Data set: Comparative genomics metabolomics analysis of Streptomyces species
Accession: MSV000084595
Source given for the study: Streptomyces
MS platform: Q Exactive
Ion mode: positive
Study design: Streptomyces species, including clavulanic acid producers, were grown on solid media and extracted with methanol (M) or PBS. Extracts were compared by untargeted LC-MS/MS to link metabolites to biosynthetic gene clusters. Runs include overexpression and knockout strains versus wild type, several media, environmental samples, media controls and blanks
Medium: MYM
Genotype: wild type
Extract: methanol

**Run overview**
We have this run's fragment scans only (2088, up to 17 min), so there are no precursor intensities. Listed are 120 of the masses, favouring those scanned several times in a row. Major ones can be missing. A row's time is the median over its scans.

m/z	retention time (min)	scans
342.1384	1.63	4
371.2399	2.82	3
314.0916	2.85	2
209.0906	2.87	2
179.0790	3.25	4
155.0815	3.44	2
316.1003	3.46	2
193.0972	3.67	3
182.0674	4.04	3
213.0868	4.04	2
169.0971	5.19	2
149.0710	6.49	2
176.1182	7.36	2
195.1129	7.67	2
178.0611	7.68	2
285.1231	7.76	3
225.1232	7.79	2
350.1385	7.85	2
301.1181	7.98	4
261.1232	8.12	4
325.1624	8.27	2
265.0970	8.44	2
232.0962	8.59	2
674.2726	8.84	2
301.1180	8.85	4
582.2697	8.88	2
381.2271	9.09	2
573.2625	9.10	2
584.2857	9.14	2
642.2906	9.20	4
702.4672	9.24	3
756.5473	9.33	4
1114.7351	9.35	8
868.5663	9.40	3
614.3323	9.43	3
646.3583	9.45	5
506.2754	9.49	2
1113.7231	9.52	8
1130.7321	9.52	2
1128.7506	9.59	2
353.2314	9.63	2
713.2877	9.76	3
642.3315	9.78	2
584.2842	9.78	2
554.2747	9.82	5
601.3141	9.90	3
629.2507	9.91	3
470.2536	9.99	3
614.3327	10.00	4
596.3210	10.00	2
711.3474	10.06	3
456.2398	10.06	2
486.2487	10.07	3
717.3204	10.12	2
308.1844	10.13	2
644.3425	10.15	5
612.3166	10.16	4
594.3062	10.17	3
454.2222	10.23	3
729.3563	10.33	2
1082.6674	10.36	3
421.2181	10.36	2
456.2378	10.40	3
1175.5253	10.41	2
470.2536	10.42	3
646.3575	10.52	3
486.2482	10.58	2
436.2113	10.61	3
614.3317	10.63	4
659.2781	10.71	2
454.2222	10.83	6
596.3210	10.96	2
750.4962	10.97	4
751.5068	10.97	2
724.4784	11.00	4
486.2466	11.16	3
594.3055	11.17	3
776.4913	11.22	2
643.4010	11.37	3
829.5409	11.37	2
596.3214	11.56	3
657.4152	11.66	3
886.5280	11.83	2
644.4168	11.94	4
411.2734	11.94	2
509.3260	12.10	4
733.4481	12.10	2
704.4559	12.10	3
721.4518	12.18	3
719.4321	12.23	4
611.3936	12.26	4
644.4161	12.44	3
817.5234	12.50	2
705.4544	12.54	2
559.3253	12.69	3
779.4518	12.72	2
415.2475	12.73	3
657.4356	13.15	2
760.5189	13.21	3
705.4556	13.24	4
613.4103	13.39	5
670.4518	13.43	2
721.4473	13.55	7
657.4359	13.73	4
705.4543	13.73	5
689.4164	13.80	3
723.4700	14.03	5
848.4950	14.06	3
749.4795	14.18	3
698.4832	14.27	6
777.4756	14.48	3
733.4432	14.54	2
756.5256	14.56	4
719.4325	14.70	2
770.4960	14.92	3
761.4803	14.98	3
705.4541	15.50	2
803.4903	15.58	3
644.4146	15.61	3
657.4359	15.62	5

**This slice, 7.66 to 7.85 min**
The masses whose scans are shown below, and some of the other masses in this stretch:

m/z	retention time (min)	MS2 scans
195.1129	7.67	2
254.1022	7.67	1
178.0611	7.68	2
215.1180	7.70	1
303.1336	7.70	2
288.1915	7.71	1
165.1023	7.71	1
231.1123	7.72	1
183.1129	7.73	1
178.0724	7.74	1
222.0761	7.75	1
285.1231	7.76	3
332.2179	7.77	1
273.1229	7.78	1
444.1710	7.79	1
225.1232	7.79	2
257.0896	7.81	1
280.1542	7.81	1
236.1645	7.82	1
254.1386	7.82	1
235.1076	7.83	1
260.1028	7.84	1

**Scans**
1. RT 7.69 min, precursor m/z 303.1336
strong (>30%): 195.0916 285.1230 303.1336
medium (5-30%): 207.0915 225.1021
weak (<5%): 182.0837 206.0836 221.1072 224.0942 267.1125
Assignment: [M+H]+ of C16H18N2O4; best candidate, uncertain: Aspergillspin B, OCC(O)C(O)CC(O)c1nccc2c1[nH]c1ccccc12. Likely class: Harmala alkaloids.
Structure candidates for C16H18N2O4 [M+H]+, most likely first:
- Aspergillspin B, OCC(O)C(O)CC(O)c1nccc2c1[nH]c1ccccc12: 62%
- none of these: 38%
Fragment ions:
- m/z 195.0916 C13H11N2+
- m/z 207.0915 C14H11N2+
- m/z 225.1021 C14H13N2O+ (loss of C2H6O3)
- m/z 285.1230 C16H17N2O3+ (loss of H2O)
- m/z 303.1336 precursor

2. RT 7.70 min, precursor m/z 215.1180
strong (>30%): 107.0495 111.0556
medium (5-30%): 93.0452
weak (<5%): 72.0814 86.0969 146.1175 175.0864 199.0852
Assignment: Ion formula C13H15N2O+; adduct and structure open.
Fragment ions:
- m/z 93.0452 C5H5N2+
- m/z 107.0495 C7H7O+
- m/z 111.0556 C5H7N2O+
- m/z 175.0864 C10H11N2O+ (loss of C3H4)

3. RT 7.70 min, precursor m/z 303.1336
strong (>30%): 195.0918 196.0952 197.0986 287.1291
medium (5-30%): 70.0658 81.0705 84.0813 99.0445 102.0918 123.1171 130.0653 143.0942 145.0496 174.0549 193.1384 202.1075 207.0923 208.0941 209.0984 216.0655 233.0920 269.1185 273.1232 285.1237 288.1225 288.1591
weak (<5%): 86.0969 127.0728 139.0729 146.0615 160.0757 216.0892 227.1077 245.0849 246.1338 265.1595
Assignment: Ion formula C16H19N2O4+; adduct and structure open. This scan alone may not settle the call.

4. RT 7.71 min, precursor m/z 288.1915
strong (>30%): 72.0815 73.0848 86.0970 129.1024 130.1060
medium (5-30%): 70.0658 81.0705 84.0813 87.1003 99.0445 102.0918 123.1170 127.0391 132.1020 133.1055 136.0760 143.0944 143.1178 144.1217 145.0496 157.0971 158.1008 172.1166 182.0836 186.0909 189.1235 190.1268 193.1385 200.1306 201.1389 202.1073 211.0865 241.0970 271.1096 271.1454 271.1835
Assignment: Ion formula probably C13H26N3O4+. This scan alone may not settle the call.
Fragment ions:
- m/z 70.0658 C4H8N+
- m/z 72.0815 C4H10N+
- m/z 81.0705 C6H9+
- m/z 84.0813 C5H10N+
- m/z 86.0970 C5H12N+
- m/z 99.0445 C5H7O2+
- m/z 102.0918 C5H12NO+
- m/z 123.1170 C9H15+
- m/z 127.0391 C6H7O3+
- m/z 129.1024 C6H13N2O+
- m/z 132.1020 C6H14NO2+
- m/z 136.0760 C8H10NO+
- m/z 143.1178 C7H15N2O+
- m/z 145.0496 C6H9O4+
- m/z 157.0971 C7H13N2O2+
- m/z 189.1235 C8H17N2O3+ (loss of C5H9NO)
- m/z 200.1306 C13H16N2+•
- m/z 202.1073 C9H16NO4+ (loss of C4H10N2)

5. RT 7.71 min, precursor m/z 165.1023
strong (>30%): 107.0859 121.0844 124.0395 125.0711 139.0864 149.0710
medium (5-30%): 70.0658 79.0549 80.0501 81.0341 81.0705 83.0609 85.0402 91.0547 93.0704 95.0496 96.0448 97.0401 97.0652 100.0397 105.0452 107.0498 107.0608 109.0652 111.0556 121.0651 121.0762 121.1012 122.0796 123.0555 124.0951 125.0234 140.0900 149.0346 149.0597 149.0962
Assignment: Ion formula probably C9H13N2O+.
Fragment ions:
- m/z 70.0658 C4H8N+ (loss of C5H5NO)
- m/z 79.0549 C6H7+ (loss of C3H6N2O)
- m/z 80.0501 C5H6N+ (loss of C4H7NO)
- m/z 81.0341 C5H5O+ (loss of C4H8N2)
- m/z 81.0705 C6H9+ (loss of C3H4N2O)
- m/z 83.0609 C4H7N2+ (loss of C5H6O)
- m/z 85.0402 C3H5N2O+ (loss of C6H8)
- m/z 91.0547 C7H7+ (loss of C2H6N2O)
- m/z 93.0704 C7H9+ (loss of C2H4N2O)
- m/z 95.0496 C6H7O+ (loss of C3H6N2)
- m/z 96.0448 C5H6NO+ (loss of C4H7N)
- m/z 97.0401 C4H5N2O+ (loss of C5H8)
- m/z 97.0652 C6H9O+ (loss of C3H4N2)
- m/z 105.0452 C6H5N2+ (loss of C3H8O)
- m/z 107.0498 C7H7O+ (loss of C2H6N2)
- m/z 107.0608 C6H7N2+ (loss of C3H6O)
- m/z 107.0859 C8H11+ (loss of CH2N2O)
- m/z 111.0556 C5H7N2O+ (loss of C4H6)
- m/z 121.0651 C8H9O+ (loss of CH4N2)
- m/z 121.0762 C7H9N2+ (loss of C2H4O)
- m/z 123.0555 C6H7N2O+ (loss of C3H6)
- m/z 125.0711 C6H9N2O+ (loss of C3H4)
- m/z 139.0864 C7H11N2O+ (loss of C2H2)
- m/z 149.0710 C8H9N2O+ (loss of CH4)

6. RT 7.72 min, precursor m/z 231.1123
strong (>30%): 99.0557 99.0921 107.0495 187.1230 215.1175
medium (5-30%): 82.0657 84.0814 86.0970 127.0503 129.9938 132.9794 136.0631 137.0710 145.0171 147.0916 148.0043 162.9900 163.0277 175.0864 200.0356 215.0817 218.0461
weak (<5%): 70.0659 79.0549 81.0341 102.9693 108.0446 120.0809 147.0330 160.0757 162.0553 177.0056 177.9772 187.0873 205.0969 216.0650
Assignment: Losses from the precursor: CO2 to 187.1230. Fragments with one fitting formula: 147.0916 C9H11N2+, 137.0710 C7H9N2O+, 127.0503 C5H7N2O2+, 107.0495 C7H7O+, 99.0921 C5H11N2+, 99.0557 C4H7N2O+, 86.0970 C5H12N+, 84.0814 C5H10N+, 82.0657 C5H8N+.

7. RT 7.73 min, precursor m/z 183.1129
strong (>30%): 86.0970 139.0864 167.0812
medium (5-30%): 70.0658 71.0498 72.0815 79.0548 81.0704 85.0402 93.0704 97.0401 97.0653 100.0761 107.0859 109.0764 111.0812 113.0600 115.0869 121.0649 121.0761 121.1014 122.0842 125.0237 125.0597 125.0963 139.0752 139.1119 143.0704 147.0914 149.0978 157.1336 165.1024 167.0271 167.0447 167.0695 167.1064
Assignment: Ion formula probably C9H15N2O2+.
Fragment ions:
- m/z 70.0658 C4H8N+
- m/z 71.0498 C4H7O+
- m/z 72.0815 C4H10N+
- m/z 79.0548 C6H7+
- m/z 81.0704 C6H9+
- m/z 85.0402 C3H5N2O+ (loss of C6H10O)
- m/z 86.0970 C5H12N+ (loss of C4H3NO2)
- m/z 93.0704 C7H9+ (loss of C2H6N2O2)
- m/z 97.0401 C4H5N2O+ (loss of C5H10O)
- m/z 97.0653 C6H9O+ (loss of C3H6N2O)
- m/z 100.0761 C5H10NO+ (loss of C4H5NO)
- m/z 107.0859 C8H11+ (loss of CH4N2O2)
- m/z 109.0764 C6H9N2+ (loss of C3H6O2)
- m/z 111.0812 C7H11O+ (loss of C2H4N2O)
- m/z 113.0600 C6H9O2+ (loss of C3H6N2)
- m/z 115.0869 C5H11N2O+ (loss of C4H4O)
- m/z 121.0649 C8H9O+ (loss of CH6N2O)
- m/z 121.0761 C7H9N2+ (loss of C2H6O2)
- m/z 125.0597 C7H9O2+ (loss of C2H6N2)
- m/z 125.0963 C8H13O+ (loss of CH2N2O)
- m/z 139.0752 C8H11O2+ (loss of CH4N2)
- m/z 139.0864 C7H11N2O+ (loss of C2H4O)
- m/z 147.0914 C9H11N2+ (loss of 2 H2O)
- m/z 165.1024 C9H13N2O+ (loss of H2O)
- m/z 167.0812 C8H11N2O2+ (loss of CH4)

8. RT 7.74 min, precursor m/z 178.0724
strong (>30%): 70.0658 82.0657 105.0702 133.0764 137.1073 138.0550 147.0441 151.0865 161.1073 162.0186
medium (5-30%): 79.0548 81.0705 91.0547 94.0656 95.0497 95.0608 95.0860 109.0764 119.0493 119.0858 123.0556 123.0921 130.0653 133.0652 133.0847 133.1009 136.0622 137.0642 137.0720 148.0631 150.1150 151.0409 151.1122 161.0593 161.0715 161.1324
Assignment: Losses from the precursor: CH2O to 148.0631, C2H2O to 136.0622. Fragments with one fitting formula: 138.0550 C7H8NO2+, 136.0622 C5H6N5+, 133.0764 C8H9N2+, 130.0653 C9H8N+, 123.0921 C7H11N2+, 123.0556 C6H7N2O+, 109.0764 C6H9N2+, 105.0702 C8H9+, 95.0608 C5H7N2+, 70.0658 C4H8N+.

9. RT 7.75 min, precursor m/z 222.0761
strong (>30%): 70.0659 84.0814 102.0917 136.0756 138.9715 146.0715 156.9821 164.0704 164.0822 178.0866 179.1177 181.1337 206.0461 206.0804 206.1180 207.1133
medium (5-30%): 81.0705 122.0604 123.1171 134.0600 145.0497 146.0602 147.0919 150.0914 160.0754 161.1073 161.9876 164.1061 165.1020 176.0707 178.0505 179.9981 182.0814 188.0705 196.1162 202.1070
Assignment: Ion formula probably C11H12NO4+. This ion alone may not settle the call.

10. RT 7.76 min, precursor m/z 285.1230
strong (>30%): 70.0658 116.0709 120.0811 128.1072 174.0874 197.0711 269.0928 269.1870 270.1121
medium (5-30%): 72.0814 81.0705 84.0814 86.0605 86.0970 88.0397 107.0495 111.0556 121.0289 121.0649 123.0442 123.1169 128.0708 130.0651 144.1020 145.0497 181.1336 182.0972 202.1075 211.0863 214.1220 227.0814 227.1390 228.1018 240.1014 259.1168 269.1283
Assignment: Appears at about the same time as scan 1, and together they fit one molecule, C16H18N2O4, as [M+H]+ there and [M+H-H2O]+ here. So this ion is probably C16H17N2O3+.
Fragment ions:
- m/z 70.0658 C4H8N+
- m/z 72.0814 C4H10N+
- m/z 81.0705 C6H9+
- m/z 84.0814 C5H10N+
- m/z 86.0605 C4H8NO+
- m/z 88.0397 C3H6NO2+
- m/z 107.0495 C7H7O+
- m/z 111.0556 C5H7N2O+
- m/z 116.0709 C5H10NO2+
- m/z 120.0811 C8H10N+
- m/z 121.0289 C7H5O2+
- m/z 121.0649 C8H9O+
- m/z 123.0442 C7H7O2+
- m/z 128.0708 C6H10NO2+
- m/z 130.0651 C9H8N+
- m/z 182.0972 C13H12N+
- m/z 197.0711 C12H9N2O+ (loss of C4H8O2)
- m/z 211.0863 C13H11N2O+ (loss of C3H6O2)
- m/z 227.0814 C13H11N2O2+ (loss of C3H6O)
- m/z 228.1018 C14H14NO2+ (loss of C2H3NO)
- m/z 240.1014 C15H14NO2+ (loss of CH3NO)
- m/z 269.0928 C15H13N2O3+ (loss of CH4)

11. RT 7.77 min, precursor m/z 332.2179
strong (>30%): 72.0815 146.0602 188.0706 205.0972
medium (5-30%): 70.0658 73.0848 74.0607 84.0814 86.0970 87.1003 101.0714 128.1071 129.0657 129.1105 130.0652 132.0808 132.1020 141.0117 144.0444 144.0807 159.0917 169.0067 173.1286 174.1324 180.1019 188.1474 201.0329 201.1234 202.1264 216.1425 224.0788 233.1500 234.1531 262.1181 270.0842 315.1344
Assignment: Likely formula C15H29N3O5 ([M+H]+, ion C15H30N3O5+). Much of the strong signal is not assigned to this ion.

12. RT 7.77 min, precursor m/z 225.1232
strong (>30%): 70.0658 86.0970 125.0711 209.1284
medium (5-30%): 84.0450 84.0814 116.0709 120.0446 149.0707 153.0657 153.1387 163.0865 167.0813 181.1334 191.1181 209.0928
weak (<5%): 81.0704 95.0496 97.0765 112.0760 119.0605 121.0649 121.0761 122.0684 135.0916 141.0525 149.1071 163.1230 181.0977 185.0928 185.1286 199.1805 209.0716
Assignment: Ion formula C11H17N2O3+; adduct and structure open.
Fragment ions:
- m/z 70.0658 C4H8N+
- m/z 84.0450 C4H6NO+
- m/z 84.0814 C5H10N+
- m/z 86.0970 C5H12N+
- m/z 116.0709 C5H10NO2+
- m/z 120.0446 C7H6NO+
- m/z 125.0711 C6H9N2O+
- m/z 149.0707 C8H9N2O+ (loss of C3H8O2)
- m/z 153.0657 C7H9N2O2+ (loss of C4H8O)
- m/z 153.1387 C9H17N2+ (loss of C2O3)
- m/z 163.0865 C9H11N2O+ (loss of C2H6O2)
- m/z 167.0813 C8H11N2O2+ (loss of C3H6O)
- m/z 181.1334 C10H17N2O+ (loss of CO2)
- m/z 209.0928 C10H13N2O3+ (loss of CH4)

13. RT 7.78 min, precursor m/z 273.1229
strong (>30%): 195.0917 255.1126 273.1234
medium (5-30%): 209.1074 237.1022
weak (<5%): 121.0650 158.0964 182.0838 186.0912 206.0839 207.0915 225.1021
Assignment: Likely formula C15H16N2O3 ([M+H]+, ion C15H17N2O3+). Likely class: Harmala alkaloids.
Structure candidates for C15H16N2O3 [M+H]+, most likely first:
- 4-(9H-Pyrido[3,4-b]indol-1-yl)-1,2,4-butanetriol, OCC(O)CC(O)c1nccc2c1[nH]c1ccccc12: 37%
- none of these: 63%
Fragment ions:
- m/z 195.0917 C13H11N2+ (loss of C2H6O3)
- m/z 209.1074 C14H13N2+ (loss of CH2O2 + H2O)
- m/z 237.1022 C15H13N2O+ (loss of 2 H2O)
- m/z 255.1126 C15H15N2O2+ (loss of H2O)
- m/z 273.1234 precursor

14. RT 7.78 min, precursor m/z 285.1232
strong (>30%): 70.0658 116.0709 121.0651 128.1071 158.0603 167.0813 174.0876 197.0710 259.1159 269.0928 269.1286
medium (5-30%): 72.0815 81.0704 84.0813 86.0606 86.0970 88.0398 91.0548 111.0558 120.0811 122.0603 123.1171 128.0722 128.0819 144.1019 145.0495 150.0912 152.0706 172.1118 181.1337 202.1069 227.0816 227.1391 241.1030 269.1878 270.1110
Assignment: Appears at about the same time as scan 1, and the two masses fit one molecule, C16H18N2O4, as [M+H]+ there and [M+H-H2O]+ here. The ion is then C16H17N2O3+.
Fragment ions:
- m/z 70.0658 C4H8N+
- m/z 72.0815 C4H10N+
- m/z 81.0704 C6H9+
- m/z 84.0813 C5H10N+
- m/z 86.0606 C4H8NO+
- m/z 88.0398 C3H6NO2+
- m/z 91.0548 C7H7+
- m/z 111.0558 C5H7N2O+
- m/z 116.0709 C5H10NO2+
- m/z 120.0811 C8H10N+
- m/z 121.0651 C8H9O+
- m/z 122.0603 C7H8NO+
- m/z 150.0912 C9H12NO+
- m/z 152.0706 C8H10NO2+
- m/z 158.0603 C10H8NO+
- m/z 167.0813 C8H11N2O2+
- m/z 172.1118 C12H14N+
- m/z 197.0710 C12H9N2O+ (loss of C4H8O2)
- m/z 227.0816 C13H11N2O2+ (loss of C3H6O)
- m/z 269.0928 C15H13N2O3+ (loss of CH4)

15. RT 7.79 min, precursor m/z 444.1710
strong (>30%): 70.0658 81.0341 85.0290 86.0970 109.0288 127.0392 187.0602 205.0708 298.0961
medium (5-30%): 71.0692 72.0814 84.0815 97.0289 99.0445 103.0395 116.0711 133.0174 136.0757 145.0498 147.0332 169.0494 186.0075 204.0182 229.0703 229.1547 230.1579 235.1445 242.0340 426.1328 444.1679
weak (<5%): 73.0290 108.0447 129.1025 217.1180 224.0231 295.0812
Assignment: Ion formula C16H30NO13+; adduct and structure open. Likely class: Organooxygen compounds.
Fragment ions:
- m/z 73.0290 C3H5O2+
- m/z 81.0341 C5H5O+
- m/z 85.0290 C4H5O2+
- m/z 97.0289 C5H5O2+
- m/z 99.0445 C5H7O2+
- m/z 103.0395 C4H7O3+
- m/z 109.0288 C6H5O2+
- m/z 127.0392 C6H7O3+
- m/z 145.0498 C6H9O4+
- m/z 169.0494 C8H9O4+
- m/z 187.0602 C8H11O5+
- m/z 205.0708 C8H13O6+
- m/z 229.0703 C10H13O6+
- m/z 295.0812 C14H15O7+
- m/z 444.1679 precursor

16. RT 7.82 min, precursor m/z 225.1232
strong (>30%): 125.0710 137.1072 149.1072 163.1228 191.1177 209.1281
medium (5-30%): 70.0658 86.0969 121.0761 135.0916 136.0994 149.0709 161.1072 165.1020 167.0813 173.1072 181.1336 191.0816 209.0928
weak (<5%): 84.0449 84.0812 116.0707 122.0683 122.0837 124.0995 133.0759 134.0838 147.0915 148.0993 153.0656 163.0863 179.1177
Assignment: Ion formula C11H17N2O3+; adduct and structure open.
Fragment ions:
- m/z 70.0658 C4H8N+
- m/z 86.0969 C5H12N+
- m/z 121.0761 C7H9N2+
- m/z 125.0710 C6H9N2O+
- m/z 133.0759 C8H9N2+ (loss of C3H8O3)
- m/z 135.0916 C8H11N2+ (loss of C3H6O3)
- m/z 137.1072 C8H13N2+ (loss of C3H4O3)
- m/z 147.0915 C9H11N2+ (loss of C2H6O3)
- m/z 149.0709 C8H9N2O+ (loss of C3H8O2)
- m/z 149.1072 C9H13N2+ (loss of C2H4O3)
- m/z 161.1072 C10H13N2+ (loss of CH2O2 + H2O)
- m/z 163.0863 C9H11N2O+ (loss of C2H6O2)
- m/z 163.1228 C10H15N2+ (loss of CH2O3)
- m/z 165.1020 C9H13N2O+ (loss of C2H4O2)
- m/z 167.0813 C8H11N2O2+ (loss of C3H6O)
- m/z 179.1177 C10H15N2O+ (loss of CH2O2)
- m/z 181.1336 C10H17N2O+ (loss of CO2)
- m/z 191.0816 C10H11N2O2+
- m/z 209.0928 C10H13N2O3+ (loss of CH4)

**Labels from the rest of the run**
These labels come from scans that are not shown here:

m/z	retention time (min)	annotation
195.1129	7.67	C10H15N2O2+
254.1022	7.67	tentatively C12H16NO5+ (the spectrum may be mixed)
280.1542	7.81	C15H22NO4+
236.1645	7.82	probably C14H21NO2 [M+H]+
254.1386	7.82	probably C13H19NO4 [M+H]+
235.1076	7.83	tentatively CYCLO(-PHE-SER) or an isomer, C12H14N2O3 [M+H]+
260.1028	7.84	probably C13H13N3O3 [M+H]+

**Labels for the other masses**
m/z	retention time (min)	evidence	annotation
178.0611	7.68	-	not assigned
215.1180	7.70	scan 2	C13H15N2O+
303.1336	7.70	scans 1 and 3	tentatively Aspergillspin B, C16H18N2O4 [M+H]+
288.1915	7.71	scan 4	tentatively C13H26N3O4+
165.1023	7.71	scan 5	tentatively C9H13N2O+
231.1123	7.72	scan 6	not assigned
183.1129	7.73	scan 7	tentatively C9H15N2O2+
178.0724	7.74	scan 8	not assigned
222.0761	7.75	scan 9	tentatively C11H12NO4+
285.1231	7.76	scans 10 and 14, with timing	probably [M+H-H2O]+ of the molecule that gives 303.1336 (tentatively Aspergillspin B)
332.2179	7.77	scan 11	probably C15H29N3O5 [M+H]+ (the spectrum may be mixed)
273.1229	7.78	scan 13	probably C15H16N2O3 [M+H]+
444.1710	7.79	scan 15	C16H30NO13+
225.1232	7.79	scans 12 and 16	C11H17N2O3+
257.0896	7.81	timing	probably [M+Na]+ of the molecule that gives 235.1076 (tentatively CYCLO(-PHE-SER) or an isomer)

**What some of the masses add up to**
- At 7.70 min, 2 masses probably come from one molecule, tentatively Aspergillspin B (C16H18N2O4): 303.1336 [M+H]+ and 285.1231 [M+H-H2O]+.
- At 7.83 min, 2 masses probably come from one molecule, tentatively CYCLO(-PHE-SER) or an isomer (C12H14N2O3): 235.1076 [M+H]+ and 257.0896 [M+Na]+.